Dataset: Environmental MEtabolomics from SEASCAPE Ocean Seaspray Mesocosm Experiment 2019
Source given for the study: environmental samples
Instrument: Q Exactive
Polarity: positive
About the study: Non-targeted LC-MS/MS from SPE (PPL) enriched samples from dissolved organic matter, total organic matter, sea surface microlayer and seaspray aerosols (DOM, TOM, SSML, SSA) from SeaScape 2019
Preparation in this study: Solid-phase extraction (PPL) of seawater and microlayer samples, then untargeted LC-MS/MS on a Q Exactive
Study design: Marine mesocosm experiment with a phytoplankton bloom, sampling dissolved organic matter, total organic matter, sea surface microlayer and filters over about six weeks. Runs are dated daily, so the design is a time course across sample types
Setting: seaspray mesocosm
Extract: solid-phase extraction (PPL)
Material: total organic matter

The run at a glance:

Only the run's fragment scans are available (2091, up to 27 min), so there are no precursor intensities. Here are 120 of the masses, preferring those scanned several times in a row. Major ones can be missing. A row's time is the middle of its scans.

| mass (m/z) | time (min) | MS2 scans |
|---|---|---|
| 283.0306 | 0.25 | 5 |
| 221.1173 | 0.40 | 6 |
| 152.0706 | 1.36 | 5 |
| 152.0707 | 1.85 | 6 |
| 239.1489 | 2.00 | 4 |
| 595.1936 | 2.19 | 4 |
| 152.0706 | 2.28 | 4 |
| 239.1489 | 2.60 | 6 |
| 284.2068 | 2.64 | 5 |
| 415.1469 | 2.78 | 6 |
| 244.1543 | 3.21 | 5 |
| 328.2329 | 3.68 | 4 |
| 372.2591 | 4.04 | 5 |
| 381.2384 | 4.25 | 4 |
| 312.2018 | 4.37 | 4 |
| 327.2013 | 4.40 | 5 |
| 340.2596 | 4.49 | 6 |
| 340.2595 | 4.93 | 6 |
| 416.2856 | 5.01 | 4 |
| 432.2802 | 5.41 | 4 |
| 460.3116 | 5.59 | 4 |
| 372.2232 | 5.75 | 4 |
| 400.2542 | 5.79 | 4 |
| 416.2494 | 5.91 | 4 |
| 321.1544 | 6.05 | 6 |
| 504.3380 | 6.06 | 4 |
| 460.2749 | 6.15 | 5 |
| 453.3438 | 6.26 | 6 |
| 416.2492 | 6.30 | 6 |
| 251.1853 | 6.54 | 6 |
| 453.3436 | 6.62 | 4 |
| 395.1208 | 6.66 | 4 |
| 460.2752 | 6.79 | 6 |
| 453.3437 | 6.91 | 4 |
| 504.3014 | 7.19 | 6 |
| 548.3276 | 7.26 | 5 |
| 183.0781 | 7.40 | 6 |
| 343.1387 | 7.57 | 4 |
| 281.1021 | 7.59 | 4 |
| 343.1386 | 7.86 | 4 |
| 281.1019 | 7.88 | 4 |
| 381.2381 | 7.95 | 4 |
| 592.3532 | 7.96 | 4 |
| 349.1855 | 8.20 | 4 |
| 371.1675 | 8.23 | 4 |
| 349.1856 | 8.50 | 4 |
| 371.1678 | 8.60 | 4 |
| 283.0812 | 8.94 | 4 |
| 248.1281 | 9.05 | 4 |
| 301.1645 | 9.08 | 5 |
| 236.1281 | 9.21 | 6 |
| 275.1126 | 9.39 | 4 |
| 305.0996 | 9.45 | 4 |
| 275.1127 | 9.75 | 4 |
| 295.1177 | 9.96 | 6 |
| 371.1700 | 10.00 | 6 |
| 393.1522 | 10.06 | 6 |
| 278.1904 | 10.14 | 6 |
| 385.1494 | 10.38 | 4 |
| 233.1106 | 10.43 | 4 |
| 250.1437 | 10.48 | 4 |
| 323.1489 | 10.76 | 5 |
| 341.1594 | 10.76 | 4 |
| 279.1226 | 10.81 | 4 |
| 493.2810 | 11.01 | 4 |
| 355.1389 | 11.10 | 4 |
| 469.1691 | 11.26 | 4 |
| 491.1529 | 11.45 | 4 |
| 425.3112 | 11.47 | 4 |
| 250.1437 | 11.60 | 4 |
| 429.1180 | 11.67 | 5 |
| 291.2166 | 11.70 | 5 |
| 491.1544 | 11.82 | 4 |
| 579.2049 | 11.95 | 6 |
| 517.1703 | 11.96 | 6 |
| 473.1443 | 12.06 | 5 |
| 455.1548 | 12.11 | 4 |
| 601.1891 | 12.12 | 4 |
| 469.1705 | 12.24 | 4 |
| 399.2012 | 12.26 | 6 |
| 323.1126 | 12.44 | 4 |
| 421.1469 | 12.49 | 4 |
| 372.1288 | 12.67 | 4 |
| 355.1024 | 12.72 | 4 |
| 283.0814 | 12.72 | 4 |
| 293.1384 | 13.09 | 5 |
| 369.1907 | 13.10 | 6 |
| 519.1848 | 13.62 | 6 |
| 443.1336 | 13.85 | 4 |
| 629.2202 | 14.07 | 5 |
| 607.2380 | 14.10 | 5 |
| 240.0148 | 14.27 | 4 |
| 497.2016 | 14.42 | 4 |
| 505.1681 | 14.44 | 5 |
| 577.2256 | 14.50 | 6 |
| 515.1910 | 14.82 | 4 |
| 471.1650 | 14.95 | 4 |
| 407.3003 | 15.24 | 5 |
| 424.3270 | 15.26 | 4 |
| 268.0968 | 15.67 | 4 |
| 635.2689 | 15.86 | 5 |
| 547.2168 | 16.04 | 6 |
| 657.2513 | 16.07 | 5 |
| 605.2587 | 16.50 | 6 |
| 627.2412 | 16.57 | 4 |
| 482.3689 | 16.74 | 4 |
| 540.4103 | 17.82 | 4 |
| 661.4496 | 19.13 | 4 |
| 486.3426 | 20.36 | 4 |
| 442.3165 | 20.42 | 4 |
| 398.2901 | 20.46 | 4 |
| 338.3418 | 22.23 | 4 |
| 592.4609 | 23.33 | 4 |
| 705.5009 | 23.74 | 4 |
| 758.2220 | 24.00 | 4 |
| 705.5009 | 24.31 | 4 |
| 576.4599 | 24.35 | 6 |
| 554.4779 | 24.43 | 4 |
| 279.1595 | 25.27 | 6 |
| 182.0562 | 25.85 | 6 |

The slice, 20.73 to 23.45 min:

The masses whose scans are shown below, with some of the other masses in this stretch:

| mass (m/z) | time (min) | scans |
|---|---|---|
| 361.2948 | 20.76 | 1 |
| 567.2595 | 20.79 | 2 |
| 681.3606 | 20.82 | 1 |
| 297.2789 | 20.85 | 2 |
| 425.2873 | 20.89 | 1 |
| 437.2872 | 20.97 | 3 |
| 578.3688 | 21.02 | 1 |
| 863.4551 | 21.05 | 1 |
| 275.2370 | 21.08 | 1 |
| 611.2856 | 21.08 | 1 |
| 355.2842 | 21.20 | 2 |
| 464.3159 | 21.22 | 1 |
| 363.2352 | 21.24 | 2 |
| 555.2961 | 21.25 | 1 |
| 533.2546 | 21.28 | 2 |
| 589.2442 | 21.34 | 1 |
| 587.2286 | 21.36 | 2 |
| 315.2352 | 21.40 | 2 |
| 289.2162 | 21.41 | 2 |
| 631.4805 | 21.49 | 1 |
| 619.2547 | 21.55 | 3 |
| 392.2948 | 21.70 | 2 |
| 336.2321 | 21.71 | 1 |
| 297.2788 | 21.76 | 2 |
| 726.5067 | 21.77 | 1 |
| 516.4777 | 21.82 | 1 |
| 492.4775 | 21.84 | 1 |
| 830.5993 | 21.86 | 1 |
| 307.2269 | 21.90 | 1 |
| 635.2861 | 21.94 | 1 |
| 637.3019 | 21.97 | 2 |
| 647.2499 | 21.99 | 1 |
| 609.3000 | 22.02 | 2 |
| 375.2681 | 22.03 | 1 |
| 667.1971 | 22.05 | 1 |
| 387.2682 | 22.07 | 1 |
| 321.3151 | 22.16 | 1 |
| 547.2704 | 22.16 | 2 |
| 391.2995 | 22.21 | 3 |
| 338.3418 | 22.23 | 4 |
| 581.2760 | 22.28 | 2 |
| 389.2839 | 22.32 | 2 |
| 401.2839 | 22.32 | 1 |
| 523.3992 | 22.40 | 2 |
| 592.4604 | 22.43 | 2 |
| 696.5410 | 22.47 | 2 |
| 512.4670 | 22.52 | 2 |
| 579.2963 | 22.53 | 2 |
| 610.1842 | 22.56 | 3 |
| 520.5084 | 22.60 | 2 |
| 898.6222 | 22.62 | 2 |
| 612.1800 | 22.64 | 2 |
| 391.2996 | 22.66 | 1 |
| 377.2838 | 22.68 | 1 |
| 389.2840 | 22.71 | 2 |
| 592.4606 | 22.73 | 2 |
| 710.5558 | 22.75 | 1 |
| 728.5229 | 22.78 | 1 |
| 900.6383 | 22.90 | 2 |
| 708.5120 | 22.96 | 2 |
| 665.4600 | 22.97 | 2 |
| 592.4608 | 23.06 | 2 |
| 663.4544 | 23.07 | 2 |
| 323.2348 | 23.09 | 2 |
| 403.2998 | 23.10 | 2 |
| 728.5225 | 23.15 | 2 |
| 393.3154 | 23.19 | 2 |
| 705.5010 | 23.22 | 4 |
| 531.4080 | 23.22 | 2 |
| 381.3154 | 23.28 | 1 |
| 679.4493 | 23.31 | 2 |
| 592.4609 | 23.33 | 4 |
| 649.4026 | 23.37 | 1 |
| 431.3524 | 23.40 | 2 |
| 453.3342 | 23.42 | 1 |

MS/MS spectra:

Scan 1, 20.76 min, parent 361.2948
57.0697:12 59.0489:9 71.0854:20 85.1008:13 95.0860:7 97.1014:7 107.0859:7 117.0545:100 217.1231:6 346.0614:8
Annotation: Ion C20H41O5+, likely [M+H]+ of C20H40O5; structure open. (p = 0.89).
Peak formulas, by exact mass: 117.0545: C5H9O3+; 107.0859: C8H11+; 97.1014: C7H13+; 95.0860: C7H11+; 85.1008: C6H13+; 71.0854: C5H11+; 59.0489: C3H7O+; 57.0697: C4H9+

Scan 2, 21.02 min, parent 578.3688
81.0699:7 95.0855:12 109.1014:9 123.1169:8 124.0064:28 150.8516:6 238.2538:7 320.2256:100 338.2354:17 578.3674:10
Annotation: By mass alone: 123.1169 C9H15+, 109.1014 C8H13+, 95.0855 C7H11+, 81.0699 C6H9+. No formula scored well. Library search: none.

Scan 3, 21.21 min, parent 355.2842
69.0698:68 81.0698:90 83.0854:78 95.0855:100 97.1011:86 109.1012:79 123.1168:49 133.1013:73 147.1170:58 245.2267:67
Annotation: The ion is C21H39O4+. (p = 1.00).
Peak formulas, by exact mass: 245.2267: C18H29+; 147.1170: C11H15+; 133.1013: C10H13+; 123.1168: C9H15+; 109.1012: C8H13+; 97.1011: C7H13+; 95.0855: C7H11+; 83.0854: C6H11+; 81.0698: C6H9+; 69.0698: C5H9+

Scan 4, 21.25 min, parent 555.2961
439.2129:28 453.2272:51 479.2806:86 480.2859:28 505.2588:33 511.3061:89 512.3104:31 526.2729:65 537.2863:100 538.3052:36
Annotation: Losses from the precursor: H2O to 537.2863, CO2 to 511.3061. Formula candidates: C33H39N4O4+, score 0.30. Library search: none.

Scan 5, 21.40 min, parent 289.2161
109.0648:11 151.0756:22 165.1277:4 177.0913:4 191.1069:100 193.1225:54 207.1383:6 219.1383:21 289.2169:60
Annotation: The ion is C19H29O2+. (p = 1.00).
Peak formulas, by exact mass: 289.2169: C19H29O2+ (precursor); 219.1383: C14H19O2+ loss of C5H10; 207.1383: C13H19O2+ loss of C6H10; 193.1225: C12H17O2+ loss of C7H12; 191.1069: C12H15O2+ loss of C7H14; 165.1277: C11H17O+; 151.0756: C9H11O2+; 109.0648: C7H9O+

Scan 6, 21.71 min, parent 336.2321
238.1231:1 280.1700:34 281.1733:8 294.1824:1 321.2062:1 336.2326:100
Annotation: The ion is C23H30NO+. (p = 0.99).
Peak formulas, by exact mass: 336.2326: C23H30NO+ (precursor); 280.1700: C19H22NO+ loss of C4H8; 238.1231: C16H16NO+ loss of C7H14

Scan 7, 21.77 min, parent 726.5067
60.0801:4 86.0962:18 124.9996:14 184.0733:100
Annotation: Ion C40H73NO8P+, likely [M+H]+ of C40H72NO8P; structure open. (p = 0.98). Class: Glycerophospholipids.
Peak formulas, by exact mass: 184.0733: C5H15NO4P+; 124.9996: C2H6O4P+; 86.0962: C5H12N+

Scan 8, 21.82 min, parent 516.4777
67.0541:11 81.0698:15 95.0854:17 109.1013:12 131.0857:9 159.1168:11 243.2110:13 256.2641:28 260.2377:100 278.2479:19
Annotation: Probably Cer 34:3;O2, C34H63NO3, as [M+H-H2O]+. (p = 0.73).
Peak formulas, by exact mass: 278.2479: C18H32NO+; 260.2377: C18H30N+; 256.2641: C16H34NO+; 243.2110: C18H27+; 159.1168: C12H15+; 131.0857: C10H11+; 109.1013: C8H13+; 95.0854: C7H11+; 81.0698: C6H9+; 67.0541: C5H7+

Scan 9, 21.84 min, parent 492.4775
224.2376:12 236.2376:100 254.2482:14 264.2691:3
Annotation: A weak lead: Cer 32:1;O2, C32H63NO3, [M+H-H2O]+. (p = 0.67).
Peak formulas, by exact mass: 254.2482: C16H32NO+; 236.2376: C16H30N+; 224.2376: C15H30N+

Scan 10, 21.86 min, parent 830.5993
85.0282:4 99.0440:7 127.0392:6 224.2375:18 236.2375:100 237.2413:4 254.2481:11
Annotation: Ion C45H84NO12+, likely [M+H-H2O]+ of C45H85NO13; structure open. (p = 0.94). Class: Sphingolipids.
Peak formulas, by exact mass: 254.2481: C16H32NO+; 236.2375: C16H30N+; 224.2375: C15H30N+; 127.0392: C6H7O3+; 99.0440: C5H7O2+; 85.0282: C4H5O2+

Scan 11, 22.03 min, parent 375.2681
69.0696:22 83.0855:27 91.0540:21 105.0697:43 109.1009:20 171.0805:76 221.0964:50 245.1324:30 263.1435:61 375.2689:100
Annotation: Ion formula probably C27H35O+. (p = 0.76).
Peak formulas, by exact mass: 375.2689: C27H35O+ (precursor); 263.1435: C19H19O+; 245.1324: C19H17+; 221.0964: C16H13O+; 171.0805: C12H11O+; 109.1009: C8H13+; 105.0697: C8H9+; 91.0540: C7H7+; 83.0855: C6H11+; 69.0696: C5H9+

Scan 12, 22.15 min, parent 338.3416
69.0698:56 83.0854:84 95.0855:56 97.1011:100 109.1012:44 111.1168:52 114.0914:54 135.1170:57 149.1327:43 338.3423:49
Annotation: C22H43NO, seen as [M+H]+: FA 22:1 amide. Class: fatty acid amide.
Peak formulas, by exact mass: 338.3423: C22H44NO+ (precursor); 149.1327: C11H17+; 135.1170: C10H15+; 114.0914: C6H12NO+; 111.1168: C8H15+; 109.1012: C8H13+; 97.1011: C7H13+; 95.0855: C7H11+; 83.0854: C6H11+; 69.0698: C5H9+

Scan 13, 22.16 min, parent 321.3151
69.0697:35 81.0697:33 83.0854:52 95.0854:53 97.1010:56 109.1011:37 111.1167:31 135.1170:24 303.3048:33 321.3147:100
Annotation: Elutes with scan 12, and the two masses fit one molecule, C22H43NO, as [M+H]+ there and [M+H-NH3]+ here. So this ion is probably C22H41O+.
Peak formulas, by exact mass: 321.3147: C22H41O+ (precursor); 303.3048: C22H39+ loss of H2O; 135.1170: C10H15+; 111.1167: C8H15+; 109.1011: C8H13+; 97.1010: C7H13+; 95.0854: C7H11+; 83.0854: C6H11+; 81.0697: C6H9+; 69.0697: C5H9+

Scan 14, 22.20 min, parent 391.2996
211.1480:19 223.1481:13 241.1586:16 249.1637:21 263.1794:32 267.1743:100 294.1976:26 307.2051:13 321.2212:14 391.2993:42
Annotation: Ion formula probably C28H39O+. (p = 0.77).
Peak formulas, by exact mass: 391.2993: C28H39O+ (precursor); 321.2212: C23H29O+ loss of C5H10; 307.2051: C22H27O+ loss of C6H12; 294.1976: C21H26O+•; 267.1743: C19H23O+; 263.1794: C20H23+; 249.1637: C19H21+; 241.1586: C17H21O+; 223.1481: C17H19+; 211.1480: C16H19+

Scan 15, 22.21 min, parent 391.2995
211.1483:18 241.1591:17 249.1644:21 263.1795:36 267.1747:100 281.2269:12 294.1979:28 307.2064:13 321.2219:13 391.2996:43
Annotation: Ion formula probably C28H39O+. (p = 0.77).
Peak formulas, by exact mass: 391.2996: C28H39O+ (precursor); 321.2219: C23H29O+ loss of C5H10; 307.2064: C22H27O+ loss of C6H12; 294.1979: C21H26O+•; 281.2269: C21H29+; 267.1747: C19H23O+; 263.1795: C20H23+; 249.1644: C19H21+; 241.1591: C17H21O+; 211.1483: C16H19+

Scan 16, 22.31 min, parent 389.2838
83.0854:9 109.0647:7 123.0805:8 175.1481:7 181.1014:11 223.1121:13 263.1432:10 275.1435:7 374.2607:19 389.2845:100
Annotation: Ion formula probably C28H37O+. Another ion of the same compound would help confirm this. (p = 0.59).
Peak formulas, by exact mass: 389.2845: C28H37O+ (precursor); 374.2607: C27H34O+•; 275.1435: C20H19O+; 263.1432: C19H19O+; 223.1121: C16H15O+; 181.1014: C14H13+; 175.1481: C13H19+; 123.0805: C8H11O+; 109.0647: C7H9O+; 83.0854: C6H11+

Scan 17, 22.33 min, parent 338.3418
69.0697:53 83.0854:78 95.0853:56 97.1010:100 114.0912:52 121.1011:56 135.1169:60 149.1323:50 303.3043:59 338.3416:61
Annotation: Lipid FA 22:1 amide (C22H43NO, [M+H]+), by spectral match. Class: fatty acid amide.
Peak formulas, by exact mass: 338.3416: C22H44NO+ (precursor); 303.3043: C22H39+ loss of H2O + NH3; 149.1323: C11H17+; 135.1169: C10H15+; 121.1011: C9H13+; 114.0912: C6H12NO+; 97.1010: C7H13+; 95.0853: C7H11+; 83.0854: C6H11+; 69.0697: C5H9+

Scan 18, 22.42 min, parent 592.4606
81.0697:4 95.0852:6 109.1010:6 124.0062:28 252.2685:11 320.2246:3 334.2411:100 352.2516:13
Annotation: Ion C32H66NO6S+, likely [M+H]+ of C32H65NO6S; structure open. (p = 0.93). Class: Fatty Acyls.
Possible structures for C32H65NO6S [M+H]+ (probability): CC(C)CCCCCCCCCCCC(O)C(CS(=O)(=O)O)NC(=O)C(O)CCCCCCCCCCC(C)C: 23%; CCCCCCCCCCCCCCC(O)C(CS(=O)(=O)O)NC(=O)C(O)CCCCCCCCCCCCC: 3%; none of these: 74%
Peak formulas, by exact mass: 352.2516: C17H38NO4S+; 334.2411: C17H36NO3S+; 252.2685: C17H34N+; 124.0062: C2H6NO3S+; 109.1010: C8H13+; 95.0852: C7H11+; 81.0697: C6H9+

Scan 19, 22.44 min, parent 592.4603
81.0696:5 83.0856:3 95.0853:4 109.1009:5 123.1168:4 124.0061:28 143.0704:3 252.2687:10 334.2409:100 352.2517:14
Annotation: Ion C32H66NO6S+, likely [M+H]+ of C32H65NO6S; structure open. (p = 0.93). Class: Fatty Acyls.
Possible structures for C32H65NO6S [M+H]+ (probability): CC(C)CCCCCCCCCCCC(O)C(CS(=O)(=O)O)NC(=O)C(O)CCCCCCCCCCC(C)C: 23%; CCCCCCCCCCCCCCC(O)C(CS(=O)(=O)O)NC(=O)C(O)CCCCCCCCCCCCC: 3%; none of these: 74%
Peak formulas, by exact mass: 352.2517: C17H38NO4S+; 334.2409: C17H36NO3S+; 252.2687: C17H34N+; 124.0061: C2H6NO3S+; 123.1168: C9H15+; 109.1009: C8H13+; 95.0853: C7H11+; 81.0696: C6H9+

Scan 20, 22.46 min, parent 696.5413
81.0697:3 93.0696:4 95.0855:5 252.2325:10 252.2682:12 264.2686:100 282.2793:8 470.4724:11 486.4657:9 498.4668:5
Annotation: hexosylceramide; HexCer 18:1;O2/16:2; C40H73NO8; [M+H]+.
Peak formulas, by exact mass: 498.4668: C34H60NO+; 486.4657: C33H60NO+; 470.4724: C33H60N+; 282.2793: C18H36NO+; 264.2686: C18H34N+; 252.2682: C17H34N+; 252.2325: C16H30NO+; 95.0855: C7H11+

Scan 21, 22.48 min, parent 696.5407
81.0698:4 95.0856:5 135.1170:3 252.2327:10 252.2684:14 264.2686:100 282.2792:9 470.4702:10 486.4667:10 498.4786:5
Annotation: [M+H]+ of HexCer 18:1;O2/16:2, C40H73NO8 (rule-based lipid annotation).
Peak formulas, by exact mass: 486.4667: C33H60NO+; 282.2792: C18H36NO+; 264.2686: C18H34N+; 252.2684: C17H34N+; 252.2327: C16H30NO+; 95.0856: C7H11+; 81.0698: C6H9+

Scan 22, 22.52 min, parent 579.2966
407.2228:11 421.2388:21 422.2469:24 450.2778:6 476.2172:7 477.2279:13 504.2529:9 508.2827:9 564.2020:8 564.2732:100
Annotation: Ion C35H39N4O4+, likely [M+H]+ of C35H38N4O4; structure open. (p = 0.94). Class: Tetrapyrroles and derivatives.
Possible structures for C35H38N4O4 [M+H]+ (probability): CCC1=C(C)C2=NC1=CC1=C(C)C3=C(O)CC(=C4NC(=C(C)C5=NC(=C2)C(C(C)=O)=C5C)C(C)C4CCC(=O)OC)C3=N1: 13%; CCC(O)=C1C2=NC(=C1C)C=C1NC(=C3CC(=O)C4=C(C)C(=CC5=NC(=C2)C(C)=C5CC)N=C34)C(CCC(=O)OC)C1C: 6%; none of these: 81%
Peak formulas, by exact mass: 564.2732: C34H36N4O4+•; 504.2529: C34H34NO3+ loss of CH5N3O; 477.2279: C30H29N4O2+; 422.2469: C30H32NO+; 421.2388: C28H29N4+

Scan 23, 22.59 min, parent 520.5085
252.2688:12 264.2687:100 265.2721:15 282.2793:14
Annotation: Fragments are those of a ceramide. Mass fits Cer 18:1;O2/16:0, C34H67NO3, as [M+H-H2O]+.
Peak formulas, by exact mass: 282.2793: C18H36NO+; 264.2687: C18H34N+; 252.2688: C17H34N+

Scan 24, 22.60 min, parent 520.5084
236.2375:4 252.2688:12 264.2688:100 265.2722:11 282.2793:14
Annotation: ceramide; Cer 18:1;O2/16:0; C34H67NO3; [M+H-H2O]+. Double-bond positions are not determined.
Peak formulas, by exact mass: 282.2793: C18H36NO+; 264.2688: C18H34N+; 252.2688: C17H34N+; 236.2375: C16H30N+

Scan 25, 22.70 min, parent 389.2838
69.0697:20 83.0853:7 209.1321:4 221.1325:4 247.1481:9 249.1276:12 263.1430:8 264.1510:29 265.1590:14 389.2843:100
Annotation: Precursor ion composition C28H37O+; no structure assigned.
Peak formulas, by exact mass: 389.2843: C28H37O+ (precursor); 265.1590: C19H21O+; 264.1510: C19H20O+•; 263.1430: C19H19O+; 249.1276: C18H17O+; 247.1481: C19H19+; 221.1325: C17H17+; 209.1321: C16H17+; 83.0853: C6H11+; 69.0697: C5H9+

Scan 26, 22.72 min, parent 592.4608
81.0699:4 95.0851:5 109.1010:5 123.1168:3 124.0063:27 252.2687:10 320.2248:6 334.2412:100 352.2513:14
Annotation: Ion C32H66NO6S+, likely [M+H]+ of C32H65NO6S; structure open. (p = 0.94). Class: Fatty Acyls.
Possible structures for C32H65NO6S [M+H]+ (probability): CC(C)CCCCCCCCCCCC(O)C(CS(=O)(=O)O)NC(=O)C(O)CCCCCCCCCCC(C)C: 23%; CCCCCCCCCCCCCCC(O)C(CS(=O)(=O)O)NC(=O)C(O)CCCCCCCCCCCCC: 3%; none of these: 74%
Peak formulas, by exact mass: 352.2513: C17H38NO4S+; 334.2412: C17H36NO3S+; 320.2248: C16H34NO3S+; 252.2687: C17H34N+; 124.0063: C2H6NO3S+; 109.1010: C8H13+; 95.0851: C7H11+

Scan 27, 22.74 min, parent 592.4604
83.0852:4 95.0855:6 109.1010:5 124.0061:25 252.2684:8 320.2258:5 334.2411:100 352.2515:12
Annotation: Ion C32H66NO6S+, likely [M+H]+ of C32H65NO6S; structure open. (p = 0.94). Class: Fatty Acyls.
Possible structures for C32H65NO6S [M+H]+ (probability): CC(C)CCCCCCCCCCCC(O)C(CS(=O)(=O)O)NC(=O)C(O)CCCCCCCCCCC(C)C: 23%; CCCCCCCCCCCCCCC(O)C(CS(=O)(=O)O)NC(=O)C(O)CCCCCCCCCCCCC: 3%; none of these: 74%
Peak formulas, by exact mass: 352.2515: C17H38NO4S+; 334.2411: C17H36NO3S+; 320.2258: C16H34NO3S+; 252.2684: C17H34N+; 124.0061: C2H6NO3S+; 109.1010: C8H13+; 95.0855: C7H11+

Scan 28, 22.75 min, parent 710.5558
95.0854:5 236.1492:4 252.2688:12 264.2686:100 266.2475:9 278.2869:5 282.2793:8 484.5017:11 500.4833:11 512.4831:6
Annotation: hexosylceramide; HexCer 18:1;O2/17:2; C41H75NO8; [M+H]+.
Peak formulas, by exact mass: 512.4831: C35H62NO+; 500.4833: C34H62NO+; 282.2793: C18H36NO+; 266.2475: C17H32NO+; 264.2686: C18H34N+; 252.2688: C17H34N+; 236.1492: C10H22NO5+; 95.0854: C7H11+

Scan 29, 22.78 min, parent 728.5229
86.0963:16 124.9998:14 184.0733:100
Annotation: Level 3: PC 32:3 | C40H74NO8P | [M+H]+.
Peak formulas, by exact mass: 184.0733: C5H15NO4P+; 124.9998: C2H6O4P+; 86.0963: C5H12N+

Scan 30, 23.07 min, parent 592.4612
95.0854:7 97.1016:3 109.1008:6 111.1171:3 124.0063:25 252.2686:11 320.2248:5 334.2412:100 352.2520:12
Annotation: Ion C32H66NO6S+, likely [M+H]+ of C32H65NO6S; structure open. (p = 0.93). Class: Fatty Acyls.
Possible structures for C32H65NO6S [M+H]+ (probability): CC(C)CCCCCCCCCCCC(O)C(CS(=O)(=O)O)NC(=O)C(O)CCCCCCCCCCC(C)C: 23%; CCCCCCCCCCCCCCC(O)C(CS(=O)(=O)O)NC(=O)C(O)CCCCCCCCCCCCC: 3%; none of these: 74%
Peak formulas, by exact mass: 352.2520: C17H38NO4S+; 334.2412: C17H36NO3S+; 320.2248: C16H34NO3S+; 252.2686: C17H34N+; 124.0063: C2H6NO3S+; 109.1008: C8H13+; 95.0854: C7H11+

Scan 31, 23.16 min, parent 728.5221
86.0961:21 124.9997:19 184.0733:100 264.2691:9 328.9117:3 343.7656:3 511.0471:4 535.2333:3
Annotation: phosphatidylcholine; PC 32:3; C40H74NO8P; [M+H]+.
Peak formulas, by exact mass: 264.2691: C18H34N+; 184.0733: C5H15NO4P+; 124.9997: C2H6O4P+; 86.0961: C5H12N+

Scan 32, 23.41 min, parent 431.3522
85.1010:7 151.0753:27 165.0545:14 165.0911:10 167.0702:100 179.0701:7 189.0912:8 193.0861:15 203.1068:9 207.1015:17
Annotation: The ion is C28H47O3+. (p = 0.99). Class: Prenol lipids.
Peak formulas, by exact mass: 207.1015: C12H15O3+; 203.1068: C13H15O2+; 193.0861: C11H13O3+; 189.0912: C12H13O2+; 179.0701: C10H11O3+; 167.0702: C9H11O3+; 165.0911: C10H13O2+; 165.0545: C9H9O3+; 151.0753: C9H11O2+; 85.1010: C6H13+

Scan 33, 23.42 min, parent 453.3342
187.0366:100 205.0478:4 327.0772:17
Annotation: Ion C28H46NaO3+, likely [M+Na]+ of C28H46O3; structure open. Another ion of the same compound would help confirm this. (p = 0.71).
Peak formulas, by exact mass: 187.0366: C9H8NaO3+

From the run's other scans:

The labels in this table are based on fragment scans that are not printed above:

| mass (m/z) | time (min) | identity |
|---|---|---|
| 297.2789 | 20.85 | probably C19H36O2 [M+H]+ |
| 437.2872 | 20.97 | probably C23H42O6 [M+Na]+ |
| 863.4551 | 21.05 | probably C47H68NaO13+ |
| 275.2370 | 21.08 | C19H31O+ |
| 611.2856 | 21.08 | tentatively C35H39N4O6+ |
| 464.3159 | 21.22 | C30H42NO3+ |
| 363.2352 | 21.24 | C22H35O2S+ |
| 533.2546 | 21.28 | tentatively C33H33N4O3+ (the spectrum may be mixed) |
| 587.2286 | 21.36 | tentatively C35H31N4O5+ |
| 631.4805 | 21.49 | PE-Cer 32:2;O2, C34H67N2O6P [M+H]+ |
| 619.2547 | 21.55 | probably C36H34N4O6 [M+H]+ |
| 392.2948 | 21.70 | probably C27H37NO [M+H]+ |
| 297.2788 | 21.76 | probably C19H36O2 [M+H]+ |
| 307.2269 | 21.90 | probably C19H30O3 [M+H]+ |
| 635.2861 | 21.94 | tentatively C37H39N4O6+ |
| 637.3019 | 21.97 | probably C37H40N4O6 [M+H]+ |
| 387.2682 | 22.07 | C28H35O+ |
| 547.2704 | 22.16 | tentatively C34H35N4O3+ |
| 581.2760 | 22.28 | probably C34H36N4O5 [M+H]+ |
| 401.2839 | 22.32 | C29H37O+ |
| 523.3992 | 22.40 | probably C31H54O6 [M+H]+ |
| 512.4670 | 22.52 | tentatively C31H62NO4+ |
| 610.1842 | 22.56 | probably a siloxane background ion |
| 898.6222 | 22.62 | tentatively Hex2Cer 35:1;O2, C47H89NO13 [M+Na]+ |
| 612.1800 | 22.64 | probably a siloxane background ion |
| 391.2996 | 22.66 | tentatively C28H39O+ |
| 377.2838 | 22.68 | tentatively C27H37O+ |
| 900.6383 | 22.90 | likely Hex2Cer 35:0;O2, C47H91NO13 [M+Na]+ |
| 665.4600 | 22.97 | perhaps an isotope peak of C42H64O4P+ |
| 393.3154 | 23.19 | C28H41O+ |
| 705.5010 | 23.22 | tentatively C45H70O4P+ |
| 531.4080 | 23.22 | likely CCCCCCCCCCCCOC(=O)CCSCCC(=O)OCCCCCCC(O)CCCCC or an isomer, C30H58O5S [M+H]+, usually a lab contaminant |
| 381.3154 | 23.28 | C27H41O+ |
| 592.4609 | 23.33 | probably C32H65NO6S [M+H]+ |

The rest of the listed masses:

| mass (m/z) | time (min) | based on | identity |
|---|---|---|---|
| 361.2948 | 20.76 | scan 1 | probably C20H40O5 [M+H]+ |
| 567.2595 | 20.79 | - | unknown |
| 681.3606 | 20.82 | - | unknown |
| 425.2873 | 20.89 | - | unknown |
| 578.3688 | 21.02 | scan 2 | unknown |
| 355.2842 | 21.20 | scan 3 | C21H39O4+ |
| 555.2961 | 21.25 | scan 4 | unknown |
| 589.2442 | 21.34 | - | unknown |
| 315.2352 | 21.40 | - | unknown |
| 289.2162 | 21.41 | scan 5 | C19H29O2+ |
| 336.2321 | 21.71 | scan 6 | C23H30NO+ |
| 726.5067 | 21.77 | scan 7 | probably C40H72NO8P [M+H]+ |
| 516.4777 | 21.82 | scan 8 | likely Cer 34:3;O2, C34H63NO3 [M+H-H2O]+ |
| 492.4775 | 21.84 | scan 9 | tentatively Cer 32:1;O2, C32H63NO3 [M+H-H2O]+ |
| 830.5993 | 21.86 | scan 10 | probably C45H85NO13 [M+H-H2O]+ |
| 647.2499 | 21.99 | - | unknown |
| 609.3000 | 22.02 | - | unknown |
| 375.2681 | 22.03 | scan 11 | tentatively C27H35O+ |
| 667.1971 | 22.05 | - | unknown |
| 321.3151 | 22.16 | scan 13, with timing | probably [M+H-NH3]+ of the molecule that gives 338.3418 (putatively FA 22:1 amide), usually a lab contaminant |
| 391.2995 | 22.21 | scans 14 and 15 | tentatively C28H39O+ |
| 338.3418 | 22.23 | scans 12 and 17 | putatively FA 22:1 amide, C22H43NO [M+H]+, usually a lab contaminant |
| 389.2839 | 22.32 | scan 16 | tentatively C28H37O+ |
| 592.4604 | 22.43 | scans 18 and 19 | probably C32H65NO6S [M+H]+ |
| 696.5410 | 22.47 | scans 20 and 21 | HexCer 18:1;O2/16:2, C40H73NO8 [M+H]+ |
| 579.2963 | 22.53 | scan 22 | probably C35H38N4O4 [M+H]+ |
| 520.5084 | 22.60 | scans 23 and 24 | Cer 18:1;O2/16:0, C34H67NO3 [M+H-H2O]+ |
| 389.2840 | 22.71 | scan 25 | C28H37O+ |
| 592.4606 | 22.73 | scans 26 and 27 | probably C32H65NO6S [M+H]+ |
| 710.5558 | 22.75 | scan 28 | HexCer 18:1;O2/17:2, C41H75NO8 [M+H]+ |
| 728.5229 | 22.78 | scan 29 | PC 32:3, C40H74NO8P [M+H]+ |
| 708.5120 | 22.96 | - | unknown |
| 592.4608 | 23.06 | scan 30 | probably C32H65NO6S [M+H]+ |
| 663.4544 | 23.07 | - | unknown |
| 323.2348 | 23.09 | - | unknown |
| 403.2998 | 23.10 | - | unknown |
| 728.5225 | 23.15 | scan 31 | PC 32:3, C40H74NO8P [M+H]+ |
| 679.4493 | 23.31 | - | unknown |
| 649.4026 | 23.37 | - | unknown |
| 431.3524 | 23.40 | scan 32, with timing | probably [M+H]+ of the molecule that gives 453.3342 (C28H46O3) |
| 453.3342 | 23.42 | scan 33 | probably C28H46O3 [M+Na]+ |

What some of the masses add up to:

- At 22.23 min, 2 masses probably come from one molecule, putatively FA 22:1 amide (C22H43NO), usually a lab contaminant: 338.3418 [M+H]+ and 321.3151 [M+H-NH3]+.
- At 23.42 min, 2 masses probably come from one molecule, C28H46O3: 453.3342 [M+Na]+ and 431.3524 [M+H]+.